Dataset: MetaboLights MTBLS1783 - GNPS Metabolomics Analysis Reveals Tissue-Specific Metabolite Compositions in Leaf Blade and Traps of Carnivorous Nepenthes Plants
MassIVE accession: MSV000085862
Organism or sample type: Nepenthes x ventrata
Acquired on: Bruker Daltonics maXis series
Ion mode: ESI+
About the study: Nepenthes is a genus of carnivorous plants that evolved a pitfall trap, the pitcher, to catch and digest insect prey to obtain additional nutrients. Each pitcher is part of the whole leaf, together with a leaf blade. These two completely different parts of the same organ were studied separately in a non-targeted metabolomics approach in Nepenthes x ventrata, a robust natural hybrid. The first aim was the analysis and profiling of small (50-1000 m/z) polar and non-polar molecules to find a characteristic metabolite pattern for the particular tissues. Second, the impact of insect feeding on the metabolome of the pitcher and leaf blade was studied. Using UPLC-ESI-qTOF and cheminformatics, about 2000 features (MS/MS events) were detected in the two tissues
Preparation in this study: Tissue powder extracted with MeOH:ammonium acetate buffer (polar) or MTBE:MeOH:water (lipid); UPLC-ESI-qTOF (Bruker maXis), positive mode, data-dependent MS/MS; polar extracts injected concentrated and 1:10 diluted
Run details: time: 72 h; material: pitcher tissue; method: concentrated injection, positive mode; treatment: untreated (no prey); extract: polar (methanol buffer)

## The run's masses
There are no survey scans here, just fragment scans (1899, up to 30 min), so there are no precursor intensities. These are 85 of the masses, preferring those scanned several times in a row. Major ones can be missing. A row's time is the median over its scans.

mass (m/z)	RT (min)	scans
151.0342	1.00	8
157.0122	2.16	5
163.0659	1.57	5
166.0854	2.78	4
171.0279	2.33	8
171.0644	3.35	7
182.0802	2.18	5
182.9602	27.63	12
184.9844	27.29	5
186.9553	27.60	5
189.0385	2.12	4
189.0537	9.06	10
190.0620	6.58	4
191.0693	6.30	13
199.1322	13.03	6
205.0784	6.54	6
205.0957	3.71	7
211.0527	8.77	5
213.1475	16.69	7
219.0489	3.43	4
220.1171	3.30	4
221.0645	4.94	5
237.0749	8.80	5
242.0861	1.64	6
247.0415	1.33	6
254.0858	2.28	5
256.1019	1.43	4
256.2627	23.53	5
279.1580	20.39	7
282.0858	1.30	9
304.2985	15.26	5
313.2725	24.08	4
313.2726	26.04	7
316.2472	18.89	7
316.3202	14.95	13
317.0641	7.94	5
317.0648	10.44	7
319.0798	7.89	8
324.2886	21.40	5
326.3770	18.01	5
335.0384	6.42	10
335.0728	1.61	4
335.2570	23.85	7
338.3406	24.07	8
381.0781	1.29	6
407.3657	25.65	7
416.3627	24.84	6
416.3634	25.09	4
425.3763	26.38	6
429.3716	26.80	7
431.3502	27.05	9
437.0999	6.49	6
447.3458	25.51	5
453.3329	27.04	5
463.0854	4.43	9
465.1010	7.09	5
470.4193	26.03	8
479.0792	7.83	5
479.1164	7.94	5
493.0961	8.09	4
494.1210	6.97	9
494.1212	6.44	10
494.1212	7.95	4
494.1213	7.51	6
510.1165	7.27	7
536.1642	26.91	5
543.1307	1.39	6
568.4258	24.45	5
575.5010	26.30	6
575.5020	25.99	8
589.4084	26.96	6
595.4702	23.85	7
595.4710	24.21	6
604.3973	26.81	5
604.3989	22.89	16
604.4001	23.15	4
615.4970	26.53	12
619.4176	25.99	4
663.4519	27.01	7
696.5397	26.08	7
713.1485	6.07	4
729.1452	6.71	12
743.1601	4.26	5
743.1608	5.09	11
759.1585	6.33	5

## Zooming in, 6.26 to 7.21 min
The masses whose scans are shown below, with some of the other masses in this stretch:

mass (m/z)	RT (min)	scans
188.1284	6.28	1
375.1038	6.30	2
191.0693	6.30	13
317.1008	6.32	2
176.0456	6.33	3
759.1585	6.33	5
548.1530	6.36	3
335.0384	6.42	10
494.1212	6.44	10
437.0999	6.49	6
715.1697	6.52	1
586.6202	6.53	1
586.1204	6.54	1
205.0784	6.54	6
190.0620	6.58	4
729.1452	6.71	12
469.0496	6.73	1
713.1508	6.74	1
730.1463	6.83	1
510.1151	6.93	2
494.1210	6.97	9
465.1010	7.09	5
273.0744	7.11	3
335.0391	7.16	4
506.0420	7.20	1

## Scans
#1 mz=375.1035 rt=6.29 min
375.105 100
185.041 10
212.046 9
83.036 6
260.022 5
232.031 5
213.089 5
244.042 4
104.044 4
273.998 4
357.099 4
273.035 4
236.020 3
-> Ion formula probably C18H16N4NaO4+. A better scan would help confirm this. Confidence 0.72.

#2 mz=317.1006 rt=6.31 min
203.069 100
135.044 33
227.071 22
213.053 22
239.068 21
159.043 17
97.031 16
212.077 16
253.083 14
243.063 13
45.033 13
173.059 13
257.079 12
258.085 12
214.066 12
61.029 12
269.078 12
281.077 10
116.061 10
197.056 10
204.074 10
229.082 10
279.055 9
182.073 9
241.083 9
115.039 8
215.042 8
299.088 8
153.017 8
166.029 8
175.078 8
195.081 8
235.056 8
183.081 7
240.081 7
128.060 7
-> Fragments: 203.069 C12H11O3+, 135.044 C8H7O2+. Composition C17H17O6+; not identified further. Confidence 0.98.

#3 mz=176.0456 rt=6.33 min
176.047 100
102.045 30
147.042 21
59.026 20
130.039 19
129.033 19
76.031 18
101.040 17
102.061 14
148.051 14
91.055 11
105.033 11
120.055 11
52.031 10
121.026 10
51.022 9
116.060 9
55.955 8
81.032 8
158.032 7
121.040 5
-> Neutral losses: CO to 148.051, C2H2O3 to 102.045. Small ions: 130.039 C7H4N3+, 120.055 C6H6N3+, 51.022 C4H3+.

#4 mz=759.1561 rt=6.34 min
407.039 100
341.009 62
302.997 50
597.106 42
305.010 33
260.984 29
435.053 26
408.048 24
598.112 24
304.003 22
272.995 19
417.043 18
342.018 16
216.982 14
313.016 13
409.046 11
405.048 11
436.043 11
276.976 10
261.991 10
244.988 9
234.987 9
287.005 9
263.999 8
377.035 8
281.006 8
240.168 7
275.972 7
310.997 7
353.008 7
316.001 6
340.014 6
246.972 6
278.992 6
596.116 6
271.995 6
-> Neutral losses: C6H10O5 to 597.106, C12H20O10 to 435.053.

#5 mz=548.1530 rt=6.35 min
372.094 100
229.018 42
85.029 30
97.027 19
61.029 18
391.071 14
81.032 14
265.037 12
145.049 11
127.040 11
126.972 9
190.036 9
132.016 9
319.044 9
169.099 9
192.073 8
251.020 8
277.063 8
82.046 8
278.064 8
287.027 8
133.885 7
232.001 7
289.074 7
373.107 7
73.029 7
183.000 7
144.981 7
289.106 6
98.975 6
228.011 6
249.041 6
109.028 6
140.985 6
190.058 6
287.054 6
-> Small ions: 73.029 C3H5O2+, 61.029 C2H5O2+.

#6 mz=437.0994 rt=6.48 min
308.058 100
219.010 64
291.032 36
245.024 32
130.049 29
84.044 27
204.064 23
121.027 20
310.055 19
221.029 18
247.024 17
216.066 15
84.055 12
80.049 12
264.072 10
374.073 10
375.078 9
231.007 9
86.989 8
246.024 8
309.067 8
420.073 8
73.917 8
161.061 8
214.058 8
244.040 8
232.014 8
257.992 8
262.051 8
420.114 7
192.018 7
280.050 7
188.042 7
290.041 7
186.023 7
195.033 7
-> Neutral losses: C5H7NO3 to 308.058. Assigned product ions: 308.058 C14H14NO5S+, 291.032 C14H11O5S+, 219.010 C11H7O3S+. C19H21N2O8S+; most likely C19H20N2O8S as [M+H]+. No structure assigned. Confidence 0.73. Class: Carboxylic acids and derivatives.
Chance of each structure for C19H20N2O8S [M+H]+:
CC1=C(SCC(NC(=O)CCC(N)C(=O)O)C(=O)O)C(=O)c2c(O)cccc2C1=O (in silico) (0.13)
other (0.87)

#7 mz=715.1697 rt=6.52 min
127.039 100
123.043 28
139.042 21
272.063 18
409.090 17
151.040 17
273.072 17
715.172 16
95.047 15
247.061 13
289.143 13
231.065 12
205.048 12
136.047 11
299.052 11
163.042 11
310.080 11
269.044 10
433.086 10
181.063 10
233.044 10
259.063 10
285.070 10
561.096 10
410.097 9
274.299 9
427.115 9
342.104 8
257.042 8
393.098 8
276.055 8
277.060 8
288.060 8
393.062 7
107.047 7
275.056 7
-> Small ions: 127.039 C6H7O3+.

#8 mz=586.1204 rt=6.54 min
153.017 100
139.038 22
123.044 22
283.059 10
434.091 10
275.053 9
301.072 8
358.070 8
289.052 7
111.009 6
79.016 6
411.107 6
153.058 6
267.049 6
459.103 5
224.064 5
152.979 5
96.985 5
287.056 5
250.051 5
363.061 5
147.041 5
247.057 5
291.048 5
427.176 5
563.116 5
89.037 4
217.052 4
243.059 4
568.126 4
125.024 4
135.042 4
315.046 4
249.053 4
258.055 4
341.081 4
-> Ion formula probably C24H28NO14S+. Confidence 0.59.

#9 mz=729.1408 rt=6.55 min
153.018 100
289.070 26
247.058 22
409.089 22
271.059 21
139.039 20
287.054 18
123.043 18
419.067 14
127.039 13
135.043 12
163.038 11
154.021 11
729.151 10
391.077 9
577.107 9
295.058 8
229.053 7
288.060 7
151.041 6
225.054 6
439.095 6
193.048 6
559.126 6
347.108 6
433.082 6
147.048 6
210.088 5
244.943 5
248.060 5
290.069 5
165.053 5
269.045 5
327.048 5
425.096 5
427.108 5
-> C37H29O16+; most likely C37H28O16 as [M+H]+. No structure assigned. Confidence 0.77.

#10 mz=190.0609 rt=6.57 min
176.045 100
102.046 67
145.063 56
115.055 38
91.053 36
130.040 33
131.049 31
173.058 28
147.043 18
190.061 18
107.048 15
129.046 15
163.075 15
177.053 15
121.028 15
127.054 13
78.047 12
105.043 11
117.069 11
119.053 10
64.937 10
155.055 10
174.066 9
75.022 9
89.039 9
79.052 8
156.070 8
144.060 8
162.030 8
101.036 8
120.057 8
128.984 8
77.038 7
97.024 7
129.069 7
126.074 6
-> Neutral losses: C2H4O2 to 130.040. C9H8N3O2+; most likely C9H7N3O2 as [M+H]+. No structure assigned. A better scan would help confirm this. Confidence 0.71.

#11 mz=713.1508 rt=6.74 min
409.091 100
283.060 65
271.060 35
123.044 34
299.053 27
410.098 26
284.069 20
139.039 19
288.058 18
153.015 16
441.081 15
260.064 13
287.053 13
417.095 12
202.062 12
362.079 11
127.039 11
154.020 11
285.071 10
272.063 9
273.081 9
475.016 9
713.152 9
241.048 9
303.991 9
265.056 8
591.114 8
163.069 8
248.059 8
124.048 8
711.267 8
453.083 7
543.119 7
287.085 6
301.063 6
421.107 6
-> Assigned product ions: 409.091 C22H17O8+, 283.060 C16H11O5+. C37H29O15+; most likely C37H28O15 as [M+H]+. No structure assigned. Confidence 0.85.

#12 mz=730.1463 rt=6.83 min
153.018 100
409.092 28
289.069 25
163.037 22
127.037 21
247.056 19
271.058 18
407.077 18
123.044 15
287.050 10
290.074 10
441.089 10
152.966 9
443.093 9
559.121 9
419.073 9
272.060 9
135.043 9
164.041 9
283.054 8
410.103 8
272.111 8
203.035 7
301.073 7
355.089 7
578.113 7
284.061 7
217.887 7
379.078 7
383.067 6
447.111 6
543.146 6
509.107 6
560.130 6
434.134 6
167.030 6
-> C37H29O16+; most likely C37H28O16 as [M+H]+. No structure assigned. The selected precursor is its M+1 isotope peak. Confidence 0.72.

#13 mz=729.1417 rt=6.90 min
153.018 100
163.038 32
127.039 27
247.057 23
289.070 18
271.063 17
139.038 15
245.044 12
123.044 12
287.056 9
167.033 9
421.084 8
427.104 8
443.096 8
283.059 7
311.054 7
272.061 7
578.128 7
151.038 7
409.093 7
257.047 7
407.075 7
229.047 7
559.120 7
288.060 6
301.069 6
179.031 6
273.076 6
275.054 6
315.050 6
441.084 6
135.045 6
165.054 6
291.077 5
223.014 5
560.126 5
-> C37H29O16+; most likely C37H28O16 as [M+H]+. No structure assigned. Confidence 0.77.

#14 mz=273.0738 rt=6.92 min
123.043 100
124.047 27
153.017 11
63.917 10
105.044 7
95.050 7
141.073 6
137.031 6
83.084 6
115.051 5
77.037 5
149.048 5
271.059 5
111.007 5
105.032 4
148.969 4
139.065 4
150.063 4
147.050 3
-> C15H13O5+; most likely C15H12O5 as [M+H]+. No structure assigned. A better scan would help confirm this. Confidence 0.71.

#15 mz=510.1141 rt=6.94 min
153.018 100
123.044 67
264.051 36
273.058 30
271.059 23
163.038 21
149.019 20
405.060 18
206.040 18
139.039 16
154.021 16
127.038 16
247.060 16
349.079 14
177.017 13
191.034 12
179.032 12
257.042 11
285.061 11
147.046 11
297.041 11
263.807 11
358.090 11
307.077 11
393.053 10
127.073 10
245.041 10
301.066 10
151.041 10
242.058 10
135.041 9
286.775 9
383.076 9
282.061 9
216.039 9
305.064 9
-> Small ions: 139.039 C7H7O3+, 123.044 C7H7O2+.

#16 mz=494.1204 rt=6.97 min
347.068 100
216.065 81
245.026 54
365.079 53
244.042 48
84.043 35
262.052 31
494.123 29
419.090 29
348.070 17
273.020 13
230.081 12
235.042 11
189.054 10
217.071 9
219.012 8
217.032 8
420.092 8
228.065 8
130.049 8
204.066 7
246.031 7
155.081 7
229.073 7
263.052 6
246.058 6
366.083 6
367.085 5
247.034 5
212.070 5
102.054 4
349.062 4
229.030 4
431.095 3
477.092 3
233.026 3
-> Neutral losses: C2H5NO2 to 419.090, C5H7NO3 to 365.079. Fragment formulas: 365.079 C16H17N2O6S+, 347.068 C16H15N2O5S+, 245.026 C13H9O3S+, 84.043 C4H6NO+. C21H24N3O9S+; most likely C21H23N3O9S as [M+H]+. No structure assigned. Confidence 0.80. Class: Carboxylic acids and derivatives.
Chance of each structure for C21H23N3O9S [M+H]+:
CC1=C(SCC(NC(=O)CCC(N)C(=O)O)C(=O)NCC(=O)O)C(=O)c2c(O)cccc2C1=O (0.50)
other (0.50)

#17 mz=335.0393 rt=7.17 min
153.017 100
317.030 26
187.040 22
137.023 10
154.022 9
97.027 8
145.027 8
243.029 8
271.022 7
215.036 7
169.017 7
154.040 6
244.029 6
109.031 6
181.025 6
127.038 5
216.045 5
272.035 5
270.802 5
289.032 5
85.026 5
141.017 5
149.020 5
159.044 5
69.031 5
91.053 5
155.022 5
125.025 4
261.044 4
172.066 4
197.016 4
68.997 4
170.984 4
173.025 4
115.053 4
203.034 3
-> Neutral losses: H2O to 317.030. Composition C15H11O9+; not identified further. A better scan would help confirm this. Much of the strong signal is not assigned to this ion.

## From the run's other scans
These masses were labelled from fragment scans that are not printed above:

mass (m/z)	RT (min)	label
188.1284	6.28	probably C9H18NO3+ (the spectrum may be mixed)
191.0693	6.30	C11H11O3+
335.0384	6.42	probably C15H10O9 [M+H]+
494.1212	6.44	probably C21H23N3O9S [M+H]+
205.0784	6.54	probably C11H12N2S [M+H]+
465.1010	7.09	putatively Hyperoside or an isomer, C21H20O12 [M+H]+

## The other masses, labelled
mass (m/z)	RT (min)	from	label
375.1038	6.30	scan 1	tentatively C18H16N4NaO4+
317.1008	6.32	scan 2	C17H17O6+
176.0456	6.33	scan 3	unknown
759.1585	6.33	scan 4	unknown
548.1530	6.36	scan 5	unknown
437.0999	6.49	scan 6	probably C19H20N2O8S [M+H]+
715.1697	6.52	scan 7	unknown
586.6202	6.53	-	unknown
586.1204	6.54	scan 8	tentatively C24H28NO14S+
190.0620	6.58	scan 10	probably C9H7N3O2 [M+H]+
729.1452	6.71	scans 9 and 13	probably C37H28O16 [M+H]+
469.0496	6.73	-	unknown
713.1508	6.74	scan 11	probably C37H28O15 [M+H]+
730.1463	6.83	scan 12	perhaps an isotope peak of C37H29O16+
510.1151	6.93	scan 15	unknown
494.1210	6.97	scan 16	probably C21H23N3O9S [M+H]+
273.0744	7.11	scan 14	probably C15H12O5 [M+H]+
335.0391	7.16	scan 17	probably C15H11O9+ (the spectrum may be mixed)
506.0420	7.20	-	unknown